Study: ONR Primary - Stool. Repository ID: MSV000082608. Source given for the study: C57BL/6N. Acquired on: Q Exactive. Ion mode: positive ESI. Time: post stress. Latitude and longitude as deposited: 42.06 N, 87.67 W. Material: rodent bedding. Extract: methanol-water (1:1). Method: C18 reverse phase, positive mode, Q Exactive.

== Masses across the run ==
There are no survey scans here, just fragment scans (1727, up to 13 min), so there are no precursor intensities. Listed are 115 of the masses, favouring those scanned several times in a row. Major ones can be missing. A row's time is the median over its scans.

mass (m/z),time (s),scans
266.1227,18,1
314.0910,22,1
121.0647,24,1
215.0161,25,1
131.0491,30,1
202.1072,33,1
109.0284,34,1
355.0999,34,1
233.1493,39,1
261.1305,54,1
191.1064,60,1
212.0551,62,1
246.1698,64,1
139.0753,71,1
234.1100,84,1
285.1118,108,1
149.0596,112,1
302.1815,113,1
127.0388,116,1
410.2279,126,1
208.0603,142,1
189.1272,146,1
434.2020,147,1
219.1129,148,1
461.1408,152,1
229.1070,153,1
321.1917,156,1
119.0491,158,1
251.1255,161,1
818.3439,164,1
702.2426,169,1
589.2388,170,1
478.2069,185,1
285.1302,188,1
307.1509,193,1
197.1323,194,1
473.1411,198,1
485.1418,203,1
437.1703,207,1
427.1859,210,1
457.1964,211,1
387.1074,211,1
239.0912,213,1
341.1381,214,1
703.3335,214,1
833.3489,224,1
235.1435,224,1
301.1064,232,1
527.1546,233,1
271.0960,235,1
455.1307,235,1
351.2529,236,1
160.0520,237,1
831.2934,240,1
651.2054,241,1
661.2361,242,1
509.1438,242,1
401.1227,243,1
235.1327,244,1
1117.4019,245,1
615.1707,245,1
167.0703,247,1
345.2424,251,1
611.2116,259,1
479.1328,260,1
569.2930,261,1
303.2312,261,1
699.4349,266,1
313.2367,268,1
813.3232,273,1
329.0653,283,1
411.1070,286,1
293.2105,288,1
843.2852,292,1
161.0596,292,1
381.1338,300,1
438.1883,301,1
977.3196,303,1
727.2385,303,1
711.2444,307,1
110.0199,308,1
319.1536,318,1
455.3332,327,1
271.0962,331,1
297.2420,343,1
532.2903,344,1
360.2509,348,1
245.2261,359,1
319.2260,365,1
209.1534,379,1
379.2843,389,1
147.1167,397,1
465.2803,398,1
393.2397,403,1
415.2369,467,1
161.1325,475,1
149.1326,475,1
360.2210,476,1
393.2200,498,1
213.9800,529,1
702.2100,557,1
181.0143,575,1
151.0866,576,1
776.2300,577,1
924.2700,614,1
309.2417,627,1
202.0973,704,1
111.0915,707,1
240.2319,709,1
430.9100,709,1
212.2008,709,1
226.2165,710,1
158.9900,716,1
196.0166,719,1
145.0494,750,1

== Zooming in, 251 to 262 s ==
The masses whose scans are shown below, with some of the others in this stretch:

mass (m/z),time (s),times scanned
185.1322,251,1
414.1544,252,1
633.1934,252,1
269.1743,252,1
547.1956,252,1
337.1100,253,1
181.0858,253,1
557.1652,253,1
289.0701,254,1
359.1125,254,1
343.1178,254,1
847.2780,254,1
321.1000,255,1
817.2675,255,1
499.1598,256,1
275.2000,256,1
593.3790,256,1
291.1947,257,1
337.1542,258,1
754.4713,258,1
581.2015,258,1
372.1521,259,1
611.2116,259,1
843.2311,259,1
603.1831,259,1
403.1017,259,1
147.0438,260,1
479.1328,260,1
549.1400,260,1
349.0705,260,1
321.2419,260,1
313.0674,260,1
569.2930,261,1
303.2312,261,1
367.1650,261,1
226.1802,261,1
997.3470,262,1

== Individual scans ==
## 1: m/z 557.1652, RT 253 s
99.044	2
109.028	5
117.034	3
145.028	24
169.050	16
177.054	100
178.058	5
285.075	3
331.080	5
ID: Composition C28H29O12+; not identified further. Class: Cinnamic acids and derivatives.
Peak assignments: 109.028 C6H5O2+; 145.028 C9H5O2+; 169.050 C8H9O4+; 177.054 C10H9O3+; 331.080 C17H15O7+

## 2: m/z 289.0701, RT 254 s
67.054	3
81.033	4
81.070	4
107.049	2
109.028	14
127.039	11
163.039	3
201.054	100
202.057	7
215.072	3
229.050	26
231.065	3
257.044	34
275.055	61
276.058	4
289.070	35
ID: C15H13O6+; most likely C15H12O6 as [M+H]+. No structure assigned.
Peak assignments: 109.028 C6H5O2+; 127.039 C6H7O3+; 201.054 C12H9O3+ (C3H4O3 lost); 229.050 C13H9O4+ (C2H4O2 lost); 257.044 C14H9O5+ (CH4O lost); 275.055 C14H11O6+ (CH2 lost); 289.070 C15H13O6+ (precursor)

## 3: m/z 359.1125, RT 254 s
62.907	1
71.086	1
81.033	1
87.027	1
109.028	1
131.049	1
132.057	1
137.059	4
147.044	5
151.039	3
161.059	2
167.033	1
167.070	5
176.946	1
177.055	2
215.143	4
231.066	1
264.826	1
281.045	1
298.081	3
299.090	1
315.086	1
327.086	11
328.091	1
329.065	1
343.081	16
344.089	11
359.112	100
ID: C19H19O7+; most likely C19H18O7 as [M+H]+. No structure assigned.
Peak assignments: 71.086 C5H11+; 81.033 C5H5O+; 109.028 C6H5O2+; 131.049 C9H7O+; 137.059 C8H9O2+; 147.044 C9H7O2+; 151.039 C8H7O3+; 167.033 C8H7O4+; 167.070 C9H11O3+; 177.055 C10H9O3+; 231.066 C13H11O4+; 281.045 C16H9O5+; 299.090 C17H15O5+ (C2H4O2 lost); 315.086 C17H15O6+ (C2H4O lost); 327.086 C18H15O6+ (CH4O lost); 329.065 C17H13O7+ (C2H6 lost); 343.081 C18H15O7+ (CH4 lost); 344.089 C18H16O7+•; 359.112 C19H19O7+ (precursor)
Structure candidates for C19H18O7 [M+H]+, most likely first: 0.27 COc1cc(OC)c2c(=O)c(O)c(-c3ccc(OC)c(OC)c3)oc2c1; 0.73 other

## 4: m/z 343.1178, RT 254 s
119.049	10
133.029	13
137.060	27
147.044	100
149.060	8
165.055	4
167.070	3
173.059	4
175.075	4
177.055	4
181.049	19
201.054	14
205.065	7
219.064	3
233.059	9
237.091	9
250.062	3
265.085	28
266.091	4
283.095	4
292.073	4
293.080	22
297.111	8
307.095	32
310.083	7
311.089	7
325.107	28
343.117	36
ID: C19H19O6+; most likely C19H18O6 as [M+H]+. No structure assigned.
Peak assignments: 119.049 C8H7O+; 133.029 C8H5O2+; 137.060 C8H9O2+; 147.044 C9H7O2+; 149.060 C9H9O2+; 173.059 C11H9O2+; 181.049 C9H9O4+; 201.054 C12H9O3+; 205.065 C15H9O+; 233.059 C16H9O2+; 237.091 C16H13O2+; 265.085 C17H13O3+ (C2H6O3 lost); 293.080 C18H13O4+; 297.111 C18H17O4+ (CH2O2 lost); 325.107 C19H17O5+ (H2O lost); 343.117 C19H19O6+ (precursor)
Structure candidates for C19H18O6 [M+H]+, most likely first: 0.18 COC(=O)C1C(c2ccc(O)cc2)C(C(=O)O)C1c1ccc(O)cc1; 0.09 Decarboxylated 8,5'-diferulic acid, COc1cc(C=Cc2cc(C=CC(=O)O)cc(OC)c2O)ccc1O; 0.73 other

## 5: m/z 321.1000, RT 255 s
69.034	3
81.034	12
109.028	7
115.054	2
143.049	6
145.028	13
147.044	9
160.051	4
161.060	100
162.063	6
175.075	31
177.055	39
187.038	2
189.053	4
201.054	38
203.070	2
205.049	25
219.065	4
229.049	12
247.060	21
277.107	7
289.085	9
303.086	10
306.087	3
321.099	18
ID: By mass alone: 109.028 C6H5O2+, 81.034 C5H5O+. Formula: undetermined. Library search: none.

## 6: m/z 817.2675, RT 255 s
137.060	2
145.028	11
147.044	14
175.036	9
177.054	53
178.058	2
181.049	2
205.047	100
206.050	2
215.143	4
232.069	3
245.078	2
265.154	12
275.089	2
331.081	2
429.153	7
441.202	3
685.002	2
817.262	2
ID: Tentative composition C41H46NaO16+.
Peak assignments: 145.028 C9H5O2+; 147.044 C9H7O2+; 175.036 C8H8NaO3+; 177.054 C10H9O3+; 205.047 C9H10NaO4+; 429.153 C21H26NaO8+; 817.262 C41H46NaO16+ (precursor)

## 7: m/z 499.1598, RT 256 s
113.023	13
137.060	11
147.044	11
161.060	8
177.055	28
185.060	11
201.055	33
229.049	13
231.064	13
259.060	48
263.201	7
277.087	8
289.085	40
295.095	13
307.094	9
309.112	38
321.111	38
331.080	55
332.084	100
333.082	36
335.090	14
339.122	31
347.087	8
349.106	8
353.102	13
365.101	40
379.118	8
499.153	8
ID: Mass differences fit C6H10O4 to 353.102. By mass alone: 113.023 C5H5O3+. Formula: undetermined. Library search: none.

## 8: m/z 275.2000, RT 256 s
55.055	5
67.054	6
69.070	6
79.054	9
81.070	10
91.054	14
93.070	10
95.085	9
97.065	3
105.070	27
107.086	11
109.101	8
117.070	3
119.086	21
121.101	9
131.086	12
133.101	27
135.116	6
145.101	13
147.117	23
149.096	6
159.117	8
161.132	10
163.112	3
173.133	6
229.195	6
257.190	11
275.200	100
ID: Composition C18H27O2+; not identified further.
Peak assignments: 55.055 C4H7+; 67.054 C5H7+; 69.070 C5H9+; 79.054 C6H7+; 81.070 C6H9+; 91.054 C7H7+; 93.070 C7H9+; 95.085 C7H11+; 97.065 C6H9O+; 105.070 C8H9+; 107.086 C8H11+; 109.101 C8H13+; 117.070 C9H9+; 119.086 C9H11+; 121.101 C9H13+; 131.086 C10H11+; 133.101 C10H13+; 135.116 C10H15+; 145.101 C11H13+; 147.117 C11H15+; 149.096 C10H13O+; 159.117 C12H15+; 161.132 C12H17+; 163.112 C11H15O+; 173.133 C13H17+; 229.195 C17H25+ (CH2O2 lost); 257.190 C18H25O+ (H2O lost); 275.200 C18H27O2+ (precursor)

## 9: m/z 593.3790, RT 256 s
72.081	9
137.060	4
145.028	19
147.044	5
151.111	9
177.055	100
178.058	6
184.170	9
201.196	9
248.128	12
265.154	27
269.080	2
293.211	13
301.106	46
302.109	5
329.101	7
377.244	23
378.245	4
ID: C32H53N2O8+; most likely C32H52N2O8 as [M+H]+. No structure assigned.
Peak assignments: 72.081 C4H10N+; 145.028 C9H5O2+; 147.044 C9H7O2+; 151.111 C10H15O+; 177.055 C10H9O3+; 184.170 C11H22NO+; 201.196 C11H25N2O+; 248.128 C14H18NO3+; 265.154 C14H21N2O3+; 293.211 C18H29O3+; 301.106 C17H17O5+; 377.244 C21H33N2O4+

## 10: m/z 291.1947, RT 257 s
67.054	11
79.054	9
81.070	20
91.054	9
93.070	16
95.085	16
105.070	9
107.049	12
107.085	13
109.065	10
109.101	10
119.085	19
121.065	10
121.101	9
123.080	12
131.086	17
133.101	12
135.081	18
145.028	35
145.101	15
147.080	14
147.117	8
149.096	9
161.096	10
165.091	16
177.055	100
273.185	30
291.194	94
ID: Composition C18H27O3+; not identified further.
Peak assignments: 67.054 C5H7+; 79.054 C6H7+; 81.070 C6H9+; 91.054 C7H7+; 93.070 C7H9+; 95.085 C7H11+; 105.070 C8H9+; 107.049 C7H7O+; 107.085 C8H11+; 109.065 C7H9O+; 109.101 C8H13+; 119.085 C9H11+; 121.065 C8H9O+; 121.101 C9H13+; 123.080 C8H11O+; 131.086 C10H11+; 133.101 C10H13+; 135.081 C9H11O+; 145.028 C9H5O2+; 145.101 C11H13+; 147.080 C10H11O+; 147.117 C11H15+; 149.096 C10H13O+; 161.096 C11H13O+; 165.091 C10H13O2+; 177.055 C10H9O3+; 273.185 C18H25O2+ (H2O lost); 291.194 C18H27O3+ (precursor)

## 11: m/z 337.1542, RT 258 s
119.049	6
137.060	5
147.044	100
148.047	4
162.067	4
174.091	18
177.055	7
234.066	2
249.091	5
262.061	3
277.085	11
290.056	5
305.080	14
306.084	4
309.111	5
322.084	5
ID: [M+H]+ of C20H20N2O3; best candidate, uncertain: COc1ccc2[nH]cc(CCNC(=O)C=Cc3ccc(O)cc3)c2c1.
Peak assignments: 119.049 C8H7O+; 137.060 C8H9O2+; 147.044 C9H7O2+; 174.091 C11H12NO+; 177.055 C10H9O3+; 249.091 C17H13O2+ (C3H8N2O lost); 277.085 C18H13O3+ (C2H8N2 lost)
Structure candidates for C20H20N2O3 [M+H]+, most likely first: 0.52 COc1ccc2[nH]cc(CCNC(=O)C=Cc3ccc(O)cc3)c2c1; 0.48 other

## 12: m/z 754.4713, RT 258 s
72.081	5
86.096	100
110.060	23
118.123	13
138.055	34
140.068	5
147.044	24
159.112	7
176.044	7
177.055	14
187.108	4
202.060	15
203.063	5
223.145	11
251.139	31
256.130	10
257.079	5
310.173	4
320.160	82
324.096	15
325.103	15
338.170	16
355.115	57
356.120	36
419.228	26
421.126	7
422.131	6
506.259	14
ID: By mass alone: 138.055 C7H8NO2+, 118.123 C6H16NO+, 110.060 C6H8NO+, 86.096 C5H12N+, 72.081 C4H10N+. Formula: undetermined. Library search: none.

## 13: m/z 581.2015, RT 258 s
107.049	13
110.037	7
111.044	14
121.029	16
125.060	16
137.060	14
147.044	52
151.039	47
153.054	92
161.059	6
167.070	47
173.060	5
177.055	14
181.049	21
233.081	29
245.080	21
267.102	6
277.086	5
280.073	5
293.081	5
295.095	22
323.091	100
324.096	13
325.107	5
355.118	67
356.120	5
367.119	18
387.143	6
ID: Tentative composition C31H33O11+.
Peak assignments: 107.049 C7H7O+; 111.044 C6H7O2+; 121.029 C7H5O2+; 125.060 C7H9O2+; 137.060 C8H9O2+; 147.044 C9H7O2+; 151.039 C8H7O3+; 153.054 C8H9O3+; 161.059 C10H9O2+; 167.070 C9H11O3+; 173.060 C11H9O2+; 177.055 C10H9O3+; 181.049 C9H9O4+; 233.081 C13H13O4+; 245.080 C14H13O4+; 267.102 C17H15O3+; 277.086 C18H13O3+; 293.081 C18H13O4+; 295.095 C18H15O4+; 323.091 C19H15O5+; 325.107 C19H17O5+; 355.118 C20H19O6+; 387.143 C21H23O7+

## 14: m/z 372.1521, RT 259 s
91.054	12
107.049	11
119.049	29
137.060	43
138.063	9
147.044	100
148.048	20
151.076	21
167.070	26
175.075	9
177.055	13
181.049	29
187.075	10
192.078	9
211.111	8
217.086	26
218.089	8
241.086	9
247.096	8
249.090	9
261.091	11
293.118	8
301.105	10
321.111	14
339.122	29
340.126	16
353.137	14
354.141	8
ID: Mass differences fit CH4O to 340.126. By mass alone: 167.070 C9H11O3+, 151.076 C9H11O2+, 137.060 C8H9O2+, 107.049 C7H7O+, 91.054 C7H7+. Formula: undetermined. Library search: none.

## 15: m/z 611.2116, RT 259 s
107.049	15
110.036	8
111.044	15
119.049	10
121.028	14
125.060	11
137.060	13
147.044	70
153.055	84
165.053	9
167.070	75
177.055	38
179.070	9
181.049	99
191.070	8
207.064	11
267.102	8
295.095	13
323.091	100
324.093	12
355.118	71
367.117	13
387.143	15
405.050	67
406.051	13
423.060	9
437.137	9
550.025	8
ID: C32H35O12+; most likely C32H34O12 as [M+H]+. No structure assigned.
Peak assignments: 107.049 C7H7O+; 111.044 C6H7O2+; 119.049 C8H7O+; 121.028 C7H5O2+; 125.060 C7H9O2+; 137.060 C8H9O2+; 147.044 C9H7O2+; 153.055 C8H9O3+; 167.070 C9H11O3+; 177.055 C10H9O3+; 179.070 C10H11O3+; 181.049 C9H9O4+; 191.070 C11H11O3+; 207.064 C11H11O4+; 267.102 C17H15O3+; 295.095 C18H15O4+; 323.091 C19H15O5+; 355.118 C20H19O6+; 367.117 C21H19O6+; 387.143 C21H23O7+
Structure candidates for C32H34O12 [M+H]+, most likely first: 0.12 COc1cc(C(=O)C(CO)Oc2c(OC)cc(C3Oc4c(OC)cc(C=CC=O)cc4C3CO)cc2OC)cc(OC)c1O (in silico); 0.88 other

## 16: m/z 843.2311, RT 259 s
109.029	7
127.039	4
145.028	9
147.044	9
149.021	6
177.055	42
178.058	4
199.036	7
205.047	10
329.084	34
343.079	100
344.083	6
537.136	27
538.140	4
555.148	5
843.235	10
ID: Smiglaside C (Not validated), COc1cc(C=CC(=O)OCC2OC(CO)(OC3OC(COC(C)=O)C(OC(C)=O)C(O)C3OC(C)=O)C(OC(=O)C=Cc3ccc(O)c(OC)c3)C2O)ccc1O or a close isomer (C38H44O20, [M+Na]+).
Peak assignments: 109.029 C6H5O2+; 145.028 C9H5O2+; 147.044 C9H7O2+; 149.021 C6H6NaO3+; 177.055 C10H9O3+; 199.036 C10H8NaO3+; 205.047 C9H10NaO4+; 329.084 C12H18NaO9+; 343.079 C16H16NaO7+; 537.136 C26H26NaO11+; 843.235 C38H44NaO20+ (precursor)
Structure candidates for C38H44O20 [M+Na]+, most likely first: 0.41 Smiglaside C (Not validated), COc1cc(C=CC(=O)OCC2OC(CO)(OC3OC(COC(C)=O)C(OC(C)=O)C(O)C3OC(C)=O)C(OC(=O)C=Cc3ccc(O)c(OC)c3)C2O)ccc1O; 0.04 COc1cc(C=CC(=O)OCC2OC(COC(C)=O)(OC3OC(COC(C)=O)C(O)C(O)C3OC(C)=O)C(OC(=O)C=Cc3ccc(O)c(OC)c3)C2O)ccc1O; 0.55 other

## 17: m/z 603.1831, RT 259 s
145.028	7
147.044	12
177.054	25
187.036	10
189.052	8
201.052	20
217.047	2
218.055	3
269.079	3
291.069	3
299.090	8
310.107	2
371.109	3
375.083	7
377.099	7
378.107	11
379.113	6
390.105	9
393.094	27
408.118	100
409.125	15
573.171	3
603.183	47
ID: C31H32NaO11+; most likely C31H32O11 as [M+Na]+. No structure assigned. Class: 2-arylbenzofuran flavonoids.
Peak assignments: 145.028 C9H5O2+; 147.044 C9H7O2+; 177.054 C10H9O3+; 187.036 C9H8NaO3+; 189.052 C9H10NaO3+; 201.052 C10H10NaO3+; 299.090 C17H15O5+; 375.083 C20H16NaO6+; 377.099 C20H18NaO6+; 378.107 C20H19NaO6+•; 393.094 C20H18NaO7+; 408.118 C21H21NaO7+•; 409.125 C21H22NaO7+; 603.183 C31H32NaO11+ (precursor)
Structure candidates for C31H32O11 [M+Na]+, most likely first: 0.16 COc1cc(C(=O)C(CO)Oc2c(OC)cc(C3Oc4c(OC)cc(C=CC=O)cc4C3CO)cc2OC)ccc1O (in silico); 0.84 other

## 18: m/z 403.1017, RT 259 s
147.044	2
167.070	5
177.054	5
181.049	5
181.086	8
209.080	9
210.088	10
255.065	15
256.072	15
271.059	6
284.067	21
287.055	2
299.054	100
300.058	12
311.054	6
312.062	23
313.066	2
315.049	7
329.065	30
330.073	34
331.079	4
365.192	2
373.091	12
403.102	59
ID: C20H19O9+; most likely C20H18O9 as [M+H]+. No structure assigned. Class: Flavonoids.
Peak assignments: 167.070 C9H11O3+; 177.054 C10H9O3+; 181.049 C9H9O4+; 181.086 C10H13O3+; 209.080 C11H13O4+; 210.088 C11H14O4+•; 255.065 C15H11O4+; 256.072 C15H12O4+•; 271.059 C15H11O5+; 284.067 C16H12O5+•; 299.054 C16H11O6+; 311.054 C17H11O6+ (C3H8O3 lost); 312.062 C17H12O6+•; 315.049 C16H11O7+ (C4H8O2 lost); 329.065 C17H13O7+ (C3H6O2 lost); 330.073 C17H14O7+•; 373.091 C19H17O8+ (CH2O lost); 403.102 C20H19O9+ (precursor)

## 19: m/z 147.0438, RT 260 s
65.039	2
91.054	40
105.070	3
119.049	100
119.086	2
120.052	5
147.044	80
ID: Composition C9H7O2+; not identified further.
Peak assignments: 91.054 C7H7+ (C2O2 lost); 119.049 C8H7O+ (CO lost); 147.044 C9H7O2+ (precursor)

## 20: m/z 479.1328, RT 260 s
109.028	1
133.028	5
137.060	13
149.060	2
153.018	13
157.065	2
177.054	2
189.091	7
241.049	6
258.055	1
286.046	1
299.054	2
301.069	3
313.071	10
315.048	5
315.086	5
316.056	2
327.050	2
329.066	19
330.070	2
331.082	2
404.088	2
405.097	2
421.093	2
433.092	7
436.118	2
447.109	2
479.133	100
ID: C26H23O9+; most likely C26H22O9 as [M+H]+. No structure assigned.
Peak assignments: 109.028 C6H5O2+; 133.028 C8H5O2+; 137.060 C8H9O2+; 149.060 C9H9O2+; 153.018 C7H5O4+; 157.065 C11H9O+; 177.054 C10H9O3+; 189.091 C12H13O2+; 241.049 C14H9O4+; 299.054 C16H11O6+; 313.071 C17H13O6+; 315.086 C17H15O6+; 327.050 C17H11O7+; 329.066 C17H13O7+; 331.082 C17H15O7+; 404.088 C23H16O7+•; 405.097 C23H17O7+ (C3H6O2 lost); 421.093 C23H17O8+ (C3H6O lost); 433.092 C24H17O8+ (C2H6O lost); 479.133 C26H23O9+ (precursor)

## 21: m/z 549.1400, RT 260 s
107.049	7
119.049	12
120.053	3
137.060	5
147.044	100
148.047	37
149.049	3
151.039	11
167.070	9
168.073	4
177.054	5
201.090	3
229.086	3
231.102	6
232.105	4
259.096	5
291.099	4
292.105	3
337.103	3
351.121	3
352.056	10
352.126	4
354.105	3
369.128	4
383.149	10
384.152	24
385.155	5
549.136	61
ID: By mass alone: 137.060 C8H9O2+, 107.049 C7H7O+. Formula: undetermined. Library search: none.

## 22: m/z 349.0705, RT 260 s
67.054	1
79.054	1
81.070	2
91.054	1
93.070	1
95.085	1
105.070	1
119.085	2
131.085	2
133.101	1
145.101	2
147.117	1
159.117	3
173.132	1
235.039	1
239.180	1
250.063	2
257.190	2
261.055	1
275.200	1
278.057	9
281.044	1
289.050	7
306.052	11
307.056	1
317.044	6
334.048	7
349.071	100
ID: Tentative composition C20H13O6+.
Peak assignments: 250.063 C16H10O3+•; 261.055 C17H9O3+ (C3H4O3 lost); 278.057 C17H10O4+•; 281.044 C16H9O5+ (C4H4O lost); 306.052 C18H10O5+•; 334.048 C19H10O6+•; 349.071 C20H13O6+ (precursor)

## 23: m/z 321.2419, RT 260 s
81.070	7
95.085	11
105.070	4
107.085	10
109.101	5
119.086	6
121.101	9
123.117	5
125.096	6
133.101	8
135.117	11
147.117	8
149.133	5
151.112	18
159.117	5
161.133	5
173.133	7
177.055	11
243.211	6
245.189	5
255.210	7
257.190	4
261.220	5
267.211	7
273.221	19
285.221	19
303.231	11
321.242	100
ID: Composition C20H33O3+; not identified further.
Peak assignments: 81.070 C6H9+; 95.085 C7H11+; 105.070 C8H9+; 107.085 C8H11+; 109.101 C8H13+; 119.086 C9H11+; 121.101 C9H13+; 123.117 C9H15+; 125.096 C8H13O+; 133.101 C10H13+; 135.117 C10H15+; 147.117 C11H15+; 149.133 C11H17+; 151.112 C10H15O+; 159.117 C12H15+; 161.133 C12H17+; 173.133 C13H17+; 243.211 C18H27+ (C2H6O3 lost); 245.189 C17H25O+ (C3H8O2 lost); 255.210 C19H27+; 257.190 C18H25O+; 267.211 C20H27+ (3 H2O lost); 273.221 C19H29O+ (CH4O2 lost); 285.221 C20H29O+ (2 H2O lost); 303.231 C20H31O2+ (H2O lost); 321.242 C20H33O3+ (precursor)
Structure candidates, most likely first: 0.07 C=C1CCC(=O)C2C1(C)CCC1CC(C)(C(O)CO)CCC12C as [M+H]+; 0.05 CC12CCC3C(CCC4C(C)(CO)C(O)CCC34C)(CC1=O)C2 as [M+H]+; 0.03 aphidicolin, CC1(CO)C(O)CCC2(C)C1CCC1CC3CC12CCC3(O)CO as [M+H-H2O]+; 0.85 other

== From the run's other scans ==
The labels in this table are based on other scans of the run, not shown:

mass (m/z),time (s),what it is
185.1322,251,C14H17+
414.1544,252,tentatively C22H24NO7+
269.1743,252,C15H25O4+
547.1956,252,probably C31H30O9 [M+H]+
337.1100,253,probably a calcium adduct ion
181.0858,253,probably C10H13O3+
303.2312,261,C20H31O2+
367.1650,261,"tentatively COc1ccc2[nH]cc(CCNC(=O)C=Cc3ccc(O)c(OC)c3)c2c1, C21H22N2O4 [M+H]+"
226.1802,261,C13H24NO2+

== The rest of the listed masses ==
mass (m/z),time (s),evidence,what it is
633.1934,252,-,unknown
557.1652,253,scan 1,C28H29O12+
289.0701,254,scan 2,probably C15H12O6 [M+H]+
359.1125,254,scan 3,probably C19H18O7 [M+H]+
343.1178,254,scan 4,probably C19H18O6 [M+H]+
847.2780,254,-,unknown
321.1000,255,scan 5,unknown
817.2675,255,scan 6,tentatively C41H46NaO16+
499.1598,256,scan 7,unknown
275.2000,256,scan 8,C18H27O2+
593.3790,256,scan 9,probably C32H52N2O8 [M+H]+
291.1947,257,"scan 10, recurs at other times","C18H27O3+ (perhaps background, or a peak's tail)"
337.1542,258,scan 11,"tentatively COc1ccc2[nH]cc(CCNC(=O)C=Cc3ccc(O)cc3)c2c1, C20H20N2O3 [M+H]+"
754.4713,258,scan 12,unknown
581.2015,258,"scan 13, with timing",probably [M+H]+ of the molecule that gives 603.1831 (C31H32O11)
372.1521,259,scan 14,unknown
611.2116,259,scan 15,probably C32H34O12 [M+H]+
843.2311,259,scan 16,"Smiglaside C (Not validated) or an isomer, C38H44O20 [M+Na]+"
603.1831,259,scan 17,probably C31H32O11 [M+Na]+
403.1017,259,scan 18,probably C20H18O9 [M+H]+
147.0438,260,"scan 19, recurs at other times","C9H7O2+ (perhaps background, or a peak's tail)"
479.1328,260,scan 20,probably C26H22O9 [M+H]+
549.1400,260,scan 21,unknown
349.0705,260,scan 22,tentatively C20H13O6+
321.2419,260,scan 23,C20H33O3+
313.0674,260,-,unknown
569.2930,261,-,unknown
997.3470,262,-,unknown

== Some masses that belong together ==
- At 259 s, 2 masses probably come from one molecule, C31H32O11: 603.1831 [M+Na]+ and 581.2015 [M+H]+.